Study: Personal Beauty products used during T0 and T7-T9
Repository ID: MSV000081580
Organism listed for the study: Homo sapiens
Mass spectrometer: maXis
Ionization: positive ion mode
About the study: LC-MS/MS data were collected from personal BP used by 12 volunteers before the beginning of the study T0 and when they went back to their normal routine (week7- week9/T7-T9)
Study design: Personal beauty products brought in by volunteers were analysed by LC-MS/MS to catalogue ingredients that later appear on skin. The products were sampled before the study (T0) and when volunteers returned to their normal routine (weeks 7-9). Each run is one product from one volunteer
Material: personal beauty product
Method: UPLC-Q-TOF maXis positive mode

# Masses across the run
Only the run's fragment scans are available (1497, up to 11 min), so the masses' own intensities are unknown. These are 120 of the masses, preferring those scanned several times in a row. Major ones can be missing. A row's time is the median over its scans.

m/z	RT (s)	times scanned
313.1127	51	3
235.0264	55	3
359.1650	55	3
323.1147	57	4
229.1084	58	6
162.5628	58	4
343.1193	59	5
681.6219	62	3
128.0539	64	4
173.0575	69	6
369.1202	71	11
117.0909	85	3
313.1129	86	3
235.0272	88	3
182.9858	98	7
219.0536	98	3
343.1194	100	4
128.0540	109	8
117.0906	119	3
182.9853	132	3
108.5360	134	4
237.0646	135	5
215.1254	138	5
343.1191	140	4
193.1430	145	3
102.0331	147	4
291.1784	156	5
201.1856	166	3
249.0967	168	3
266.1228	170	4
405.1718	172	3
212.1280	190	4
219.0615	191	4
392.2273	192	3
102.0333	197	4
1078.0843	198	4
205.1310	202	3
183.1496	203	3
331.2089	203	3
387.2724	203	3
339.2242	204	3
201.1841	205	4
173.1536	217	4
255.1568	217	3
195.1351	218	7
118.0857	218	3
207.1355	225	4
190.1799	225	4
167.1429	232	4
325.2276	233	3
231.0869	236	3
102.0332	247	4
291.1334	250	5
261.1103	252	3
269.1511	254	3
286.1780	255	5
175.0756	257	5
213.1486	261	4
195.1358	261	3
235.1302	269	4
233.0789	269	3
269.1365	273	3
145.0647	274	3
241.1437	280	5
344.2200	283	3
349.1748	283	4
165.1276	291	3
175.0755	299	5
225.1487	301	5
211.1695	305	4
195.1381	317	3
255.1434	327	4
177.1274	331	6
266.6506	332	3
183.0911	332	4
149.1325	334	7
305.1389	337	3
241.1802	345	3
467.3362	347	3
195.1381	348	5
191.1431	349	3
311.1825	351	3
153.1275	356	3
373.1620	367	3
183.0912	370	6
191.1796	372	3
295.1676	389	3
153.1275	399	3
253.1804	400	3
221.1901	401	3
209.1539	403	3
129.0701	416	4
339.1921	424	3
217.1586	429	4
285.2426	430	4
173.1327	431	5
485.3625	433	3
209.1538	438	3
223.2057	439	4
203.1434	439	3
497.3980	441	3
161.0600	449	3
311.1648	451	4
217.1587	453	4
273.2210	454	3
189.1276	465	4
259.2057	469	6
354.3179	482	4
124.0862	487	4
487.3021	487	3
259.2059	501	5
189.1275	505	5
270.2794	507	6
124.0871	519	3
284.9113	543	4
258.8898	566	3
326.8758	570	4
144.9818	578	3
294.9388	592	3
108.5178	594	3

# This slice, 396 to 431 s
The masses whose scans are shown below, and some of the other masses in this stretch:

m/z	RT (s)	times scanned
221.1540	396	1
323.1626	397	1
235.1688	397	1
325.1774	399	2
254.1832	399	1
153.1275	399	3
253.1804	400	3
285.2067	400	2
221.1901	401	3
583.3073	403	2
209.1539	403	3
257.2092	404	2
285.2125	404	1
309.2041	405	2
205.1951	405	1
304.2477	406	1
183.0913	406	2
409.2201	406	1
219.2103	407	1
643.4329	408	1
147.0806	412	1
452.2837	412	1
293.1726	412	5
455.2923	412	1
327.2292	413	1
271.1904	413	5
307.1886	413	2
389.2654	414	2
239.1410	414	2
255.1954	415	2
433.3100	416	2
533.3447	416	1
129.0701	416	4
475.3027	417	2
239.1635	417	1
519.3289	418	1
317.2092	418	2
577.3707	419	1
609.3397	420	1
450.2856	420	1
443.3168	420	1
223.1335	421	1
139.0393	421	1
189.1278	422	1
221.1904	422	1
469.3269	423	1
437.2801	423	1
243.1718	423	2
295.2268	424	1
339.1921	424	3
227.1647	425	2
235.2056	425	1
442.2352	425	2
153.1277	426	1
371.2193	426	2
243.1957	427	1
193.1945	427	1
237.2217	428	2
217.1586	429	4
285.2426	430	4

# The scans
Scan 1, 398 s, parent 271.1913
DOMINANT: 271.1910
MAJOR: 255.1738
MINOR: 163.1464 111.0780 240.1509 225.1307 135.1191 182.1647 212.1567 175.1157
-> Best ion formula, uncertain: C15H27O4+. This scan alone may not settle the call.

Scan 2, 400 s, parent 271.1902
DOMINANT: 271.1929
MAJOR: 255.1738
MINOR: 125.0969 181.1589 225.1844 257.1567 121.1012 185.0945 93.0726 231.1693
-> Best ion formula, uncertain: C15H27O4+.

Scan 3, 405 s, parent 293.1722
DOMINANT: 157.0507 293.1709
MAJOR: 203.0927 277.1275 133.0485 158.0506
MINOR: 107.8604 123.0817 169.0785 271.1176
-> Best ion formula, uncertain: C15H26NaO4+. This ion alone may not settle the call.

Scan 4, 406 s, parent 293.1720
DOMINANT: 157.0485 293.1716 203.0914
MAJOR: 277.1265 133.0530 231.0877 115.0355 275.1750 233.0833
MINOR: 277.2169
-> Best ion formula, uncertain: C15H26NaO4+. This ion alone may not settle the call. Much of the strong signal is not assigned to this ion.

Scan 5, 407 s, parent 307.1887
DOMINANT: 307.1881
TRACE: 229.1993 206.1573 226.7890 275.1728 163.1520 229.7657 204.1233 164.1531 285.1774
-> Best ion formula, uncertain: C16H28NaO4+. This ion alone may not settle the call.

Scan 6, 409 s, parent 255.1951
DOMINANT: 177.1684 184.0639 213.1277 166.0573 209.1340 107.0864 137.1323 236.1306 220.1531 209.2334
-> Best ion formula, uncertain: C15H27O3+. Much of the strong signal is not assigned to this ion.

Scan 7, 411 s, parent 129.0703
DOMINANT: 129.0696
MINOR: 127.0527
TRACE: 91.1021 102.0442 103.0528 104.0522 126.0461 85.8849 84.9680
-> Ion formula C10H9+; adduct and structure open.

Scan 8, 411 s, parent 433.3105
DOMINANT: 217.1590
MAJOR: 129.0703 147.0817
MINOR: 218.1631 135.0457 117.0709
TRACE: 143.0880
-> Likely alpha-hexylcinnamaldehyde, CCCCCCC(C=O)=Cc1ccccc1 (C15H20O, [2M+H]+). Estimated probability 0.73. Class: Cinnamaldehydes. This ion alone may not settle the call.
Annotated peaks: 117.0709: C9H9+; 129.0703: C10H9+; 147.0817: C10H11O+; 217.1590: C15H21O+

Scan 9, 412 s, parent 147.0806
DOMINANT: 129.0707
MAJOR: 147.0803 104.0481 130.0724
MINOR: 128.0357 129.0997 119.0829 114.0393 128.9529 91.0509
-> Best ion formula, uncertain: C10H11O+. May be an in-source fragment.

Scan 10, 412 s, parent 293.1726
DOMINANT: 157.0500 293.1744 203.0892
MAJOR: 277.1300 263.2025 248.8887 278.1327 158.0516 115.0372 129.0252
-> Best ion formula, uncertain: C15H26NaO4+. This ion alone may not settle the call. Much of the strong signal is not assigned to this ion.

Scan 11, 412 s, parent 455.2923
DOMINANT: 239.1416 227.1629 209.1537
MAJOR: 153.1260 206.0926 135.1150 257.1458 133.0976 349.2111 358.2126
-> Elutes with scan 8, and the two masses fit one molecule, C15H20O, as [2M+H]+ there and [2M+Na]+ here. That would make the ion C30H40NaO2+.

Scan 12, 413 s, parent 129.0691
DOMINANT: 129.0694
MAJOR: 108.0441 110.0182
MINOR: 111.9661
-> Ion formula C10H9+; adduct and structure open. This scan alone may not settle the call.

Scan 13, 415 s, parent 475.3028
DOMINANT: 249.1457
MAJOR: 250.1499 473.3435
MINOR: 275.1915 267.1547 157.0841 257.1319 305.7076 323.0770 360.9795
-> Tentatively Methyl dihydrojasmonate, CCCCCC1C(=O)CCC1CC(=O)OC or a related isomer (C13H22O3, [2M+Na]+). This ion alone may not settle the call. Estimated probability 0.58.
Annotated peaks: 157.0841: C6H14NaO3+; 249.1457: C13H22NaO3+; 267.1547: C13H24NaO4+

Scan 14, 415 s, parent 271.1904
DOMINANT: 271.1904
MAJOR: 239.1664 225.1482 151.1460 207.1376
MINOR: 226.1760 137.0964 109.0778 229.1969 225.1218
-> Best ion formula, uncertain: C15H27O4+.

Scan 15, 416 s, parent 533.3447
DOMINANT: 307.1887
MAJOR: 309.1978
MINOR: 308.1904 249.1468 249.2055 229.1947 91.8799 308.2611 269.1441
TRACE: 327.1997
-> Best ion formula, uncertain: C26H54KO8+. This ion alone may not settle the call.

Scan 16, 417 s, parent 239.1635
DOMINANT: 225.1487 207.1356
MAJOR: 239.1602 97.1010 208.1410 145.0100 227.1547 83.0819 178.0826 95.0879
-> Best ion formula, uncertain: C14H23O3+. Much of the strong signal is not assigned to this ion.

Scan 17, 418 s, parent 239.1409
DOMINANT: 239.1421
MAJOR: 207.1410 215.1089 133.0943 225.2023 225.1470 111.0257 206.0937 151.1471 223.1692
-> Comes out with scan 8, and together they fit one molecule, C15H20O, as [2M+H]+ there and [M+Na]+ here. The ion is then C15H20NaO+.

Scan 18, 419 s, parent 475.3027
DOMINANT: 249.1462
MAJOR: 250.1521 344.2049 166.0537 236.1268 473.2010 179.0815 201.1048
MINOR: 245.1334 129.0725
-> Ion formula C26H44NaO6+; adduct and structure open. This ion alone may not settle the call. Much of the strong signal is not assigned to this ion.

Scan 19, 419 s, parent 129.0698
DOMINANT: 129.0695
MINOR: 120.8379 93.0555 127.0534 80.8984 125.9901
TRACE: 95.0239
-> Ion formula C10H9+; adduct and structure open. This scan alone may not settle the call.

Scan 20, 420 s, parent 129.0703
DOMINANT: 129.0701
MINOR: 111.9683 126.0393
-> Ion formula C10H9+; adduct and structure open. This scan alone may not settle the call.

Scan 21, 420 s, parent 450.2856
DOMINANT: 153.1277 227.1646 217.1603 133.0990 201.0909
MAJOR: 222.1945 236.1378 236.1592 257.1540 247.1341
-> Best ion formula, uncertain: C25H40NO6+. Much of the strong signal is not assigned to this ion.

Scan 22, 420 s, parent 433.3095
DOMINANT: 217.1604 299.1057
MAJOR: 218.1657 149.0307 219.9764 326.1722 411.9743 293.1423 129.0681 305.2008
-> Best ion formula, uncertain: C30H41O2+. This ion alone may not settle the call. Much of the strong signal is not assigned to this ion.

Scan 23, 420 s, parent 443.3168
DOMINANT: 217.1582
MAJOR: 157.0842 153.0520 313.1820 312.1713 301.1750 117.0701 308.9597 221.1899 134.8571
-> Best ion formula, uncertain: C28H43O4+. Much of the strong signal is not assigned to this ion.

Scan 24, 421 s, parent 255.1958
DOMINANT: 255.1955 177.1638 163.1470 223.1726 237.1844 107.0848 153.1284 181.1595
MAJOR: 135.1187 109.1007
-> Ion formula C15H27O3+; adduct and structure open.

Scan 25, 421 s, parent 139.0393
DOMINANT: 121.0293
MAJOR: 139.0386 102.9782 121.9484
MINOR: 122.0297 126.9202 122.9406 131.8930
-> Ion C7H7O3+, likely [M+H]+ of C7H6O3; structure open. Estimated probability 0.95.
Ranked candidates for C7H6O3 [M+H]+: Salicylic acid, O=C(O)c1ccccc1O 45%; not listed 55%
Annotated peaks: 121.0293: C7H5O2+ (H2O lost); 139.0386: C7H7O3+ precursor

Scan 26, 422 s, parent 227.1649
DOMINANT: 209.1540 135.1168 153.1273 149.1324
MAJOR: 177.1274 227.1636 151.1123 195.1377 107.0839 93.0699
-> Ion formula C13H23O3+; adduct and structure open. Estimated probability 1.00.
Annotated peaks: 93.0699: C7H9+; 135.1168: C10H15+ (C3H8O3 lost); 149.1324: C11H17+ (C2H6O3 lost); 151.1123: C10H15O+ (C3H8O2 lost); 153.1273: C10H17O+ (C3H6O2 lost); 177.1274: C12H17O+; 195.1377: C12H19O2+ (CH4O lost); 209.1540: C13H21O2+ (H2O lost); 227.1636: C13H23O3+ precursor

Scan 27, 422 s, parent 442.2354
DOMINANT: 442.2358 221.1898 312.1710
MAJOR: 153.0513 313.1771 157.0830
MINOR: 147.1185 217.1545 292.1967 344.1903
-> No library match. Formula: undetermined.

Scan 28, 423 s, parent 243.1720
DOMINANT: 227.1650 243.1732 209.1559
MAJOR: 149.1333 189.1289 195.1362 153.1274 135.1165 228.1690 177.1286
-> Ion formula C15H24NaO+; adduct and structure open. This ion alone may not settle the call. Much of the strong signal is not assigned to this ion.

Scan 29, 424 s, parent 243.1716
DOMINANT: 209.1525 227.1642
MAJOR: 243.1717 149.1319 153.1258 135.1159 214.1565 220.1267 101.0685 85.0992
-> Ion formula C15H24NaO+; adduct and structure open. This ion alone may not settle the call. Much of the strong signal is not assigned to this ion.

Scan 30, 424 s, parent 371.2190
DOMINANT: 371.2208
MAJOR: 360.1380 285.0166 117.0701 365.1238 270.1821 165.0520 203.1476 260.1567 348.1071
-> Best ion formula, uncertain: C21H32NaO4+. This ion alone may not settle the call. Much of the strong signal is not assigned to this ion.

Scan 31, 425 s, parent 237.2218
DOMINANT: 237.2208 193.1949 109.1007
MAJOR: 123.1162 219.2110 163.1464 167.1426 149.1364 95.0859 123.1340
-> Ion formula C16H29O+; adduct and structure open. Estimated probability 1.00.
Annotated peaks: 95.0859: C7H11+; 109.1007: C8H13+; 123.1162: C9H15+; 167.1426: C11H19O+ (C5H10 lost); 193.1949: C14H25+ (C2H4O lost); 219.2110: C16H27+ (H2O lost); 237.2208: C16H29O+ precursor

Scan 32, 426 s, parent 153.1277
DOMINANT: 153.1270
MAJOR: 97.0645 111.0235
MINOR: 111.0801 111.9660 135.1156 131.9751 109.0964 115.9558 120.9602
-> Ion formula C10H17O+; adduct and structure open. May be an in-source fragment.

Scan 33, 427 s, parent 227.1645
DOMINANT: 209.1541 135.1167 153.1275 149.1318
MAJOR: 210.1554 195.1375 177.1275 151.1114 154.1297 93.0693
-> Ion formula C13H23O3+; adduct and structure open. Estimated probability 1.00.
Annotated peaks: 93.0693: C7H9+; 135.1167: C10H15+ (C3H8O3 lost); 149.1318: C11H17+ (C2H6O3 lost); 151.1114: C10H15O+ (C3H8O2 lost); 153.1275: C10H17O+ (C3H6O2 lost); 177.1275: C12H17O+; 195.1375: C12H19O2+ (CH4O lost); 209.1541: C13H21O2+ (H2O lost)

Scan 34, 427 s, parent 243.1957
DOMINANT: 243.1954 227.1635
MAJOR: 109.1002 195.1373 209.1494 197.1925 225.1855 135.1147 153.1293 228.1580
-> Ion formula C14H27O3+; adduct and structure open.

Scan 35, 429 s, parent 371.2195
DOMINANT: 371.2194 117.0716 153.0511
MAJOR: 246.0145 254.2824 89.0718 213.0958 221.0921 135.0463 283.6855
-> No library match. Formula: undetermined. By mass alone: 89.0718 C3H9N2O+.

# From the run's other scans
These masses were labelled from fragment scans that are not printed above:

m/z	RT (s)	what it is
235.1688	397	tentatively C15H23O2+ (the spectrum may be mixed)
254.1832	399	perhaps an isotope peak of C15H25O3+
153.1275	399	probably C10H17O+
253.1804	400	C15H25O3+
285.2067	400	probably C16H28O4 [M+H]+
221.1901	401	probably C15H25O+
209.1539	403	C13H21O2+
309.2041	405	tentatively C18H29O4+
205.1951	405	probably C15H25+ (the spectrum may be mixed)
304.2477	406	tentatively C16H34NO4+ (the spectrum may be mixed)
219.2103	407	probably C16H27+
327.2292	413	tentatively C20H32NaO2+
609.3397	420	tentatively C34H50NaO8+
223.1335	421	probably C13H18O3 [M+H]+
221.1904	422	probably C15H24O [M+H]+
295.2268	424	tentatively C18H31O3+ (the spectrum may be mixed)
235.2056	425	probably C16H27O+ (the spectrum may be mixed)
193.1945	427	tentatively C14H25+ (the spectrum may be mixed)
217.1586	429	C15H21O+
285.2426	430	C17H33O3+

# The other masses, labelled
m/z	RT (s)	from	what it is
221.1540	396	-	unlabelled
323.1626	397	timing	probably [M+K]+ of the molecule that gives 285.2067 (C16H28O4)
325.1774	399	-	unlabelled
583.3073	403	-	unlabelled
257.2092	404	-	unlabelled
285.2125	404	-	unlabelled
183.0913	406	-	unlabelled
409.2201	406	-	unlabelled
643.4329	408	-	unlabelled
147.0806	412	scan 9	tentatively C10H11O+
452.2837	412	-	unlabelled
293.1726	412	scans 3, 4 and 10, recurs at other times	tentatively C15H26NaO4+ (perhaps background, or a peak's tail)
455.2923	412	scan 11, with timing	probably [2M+Na]+ of the molecule that gives 433.3100 (likely alpha-hexylcinnamaldehyde)
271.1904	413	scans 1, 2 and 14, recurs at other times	tentatively C15H27O4+ (perhaps background, or a peak's tail)
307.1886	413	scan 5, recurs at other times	tentatively C16H28NaO4+ (perhaps background, or a peak's tail)
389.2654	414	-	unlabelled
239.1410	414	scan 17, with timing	probably [M+Na]+ of the molecule that gives 433.3100 (likely alpha-hexylcinnamaldehyde)
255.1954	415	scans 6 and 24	tentatively C15H27O3+ (the spectrum may be mixed)
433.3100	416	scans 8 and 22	likely alpha-hexylcinnamaldehyde, C15H20O [2M+H]+
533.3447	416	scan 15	tentatively C26H54KO8+
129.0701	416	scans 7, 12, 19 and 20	probably C10H9+
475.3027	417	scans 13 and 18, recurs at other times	tentatively Methyl dihydrojasmonate or an isomer, C13H22O3 [2M+Na]+ (perhaps background, or a peak's tail)
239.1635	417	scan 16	tentatively C14H23O3+ (the spectrum may be mixed)
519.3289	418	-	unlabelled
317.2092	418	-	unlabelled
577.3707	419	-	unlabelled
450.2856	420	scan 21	tentatively C25H40NO6+ (the spectrum may be mixed)
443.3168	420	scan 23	tentatively C28H43O4+ (the spectrum may be mixed)
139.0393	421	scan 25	probably C7H6O3 [M+H]+
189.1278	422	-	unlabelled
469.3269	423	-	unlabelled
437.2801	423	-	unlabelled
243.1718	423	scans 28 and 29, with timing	probably [M+Na]+ of the molecule that gives 221.1904 (C15H24O)
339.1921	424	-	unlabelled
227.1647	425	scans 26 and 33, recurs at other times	C13H23O3+ (perhaps background, or a peak's tail)
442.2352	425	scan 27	unlabelled
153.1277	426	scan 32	probably C10H17O+
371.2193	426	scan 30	tentatively C21H32NaO4+ (the spectrum may be mixed)
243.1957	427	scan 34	probably C14H27O3+
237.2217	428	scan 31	C16H29O+

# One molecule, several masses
- At 400 s, 2 masses probably come from one molecule, C16H28O4: 285.2067 [M+H]+ and 323.1626 [M+K]+.
- At 416 s, 3 masses probably come from one molecule, likely alpha-hexylcinnamaldehyde (C15H20O): 433.3100 [2M+H]+, 239.1410 [M+Na]+ and 455.2923 [2M+Na]+.
- At 422 s, 2 masses probably come from one molecule, C15H24O: 221.1904 [M+H]+ and 243.1718 [M+Na]+.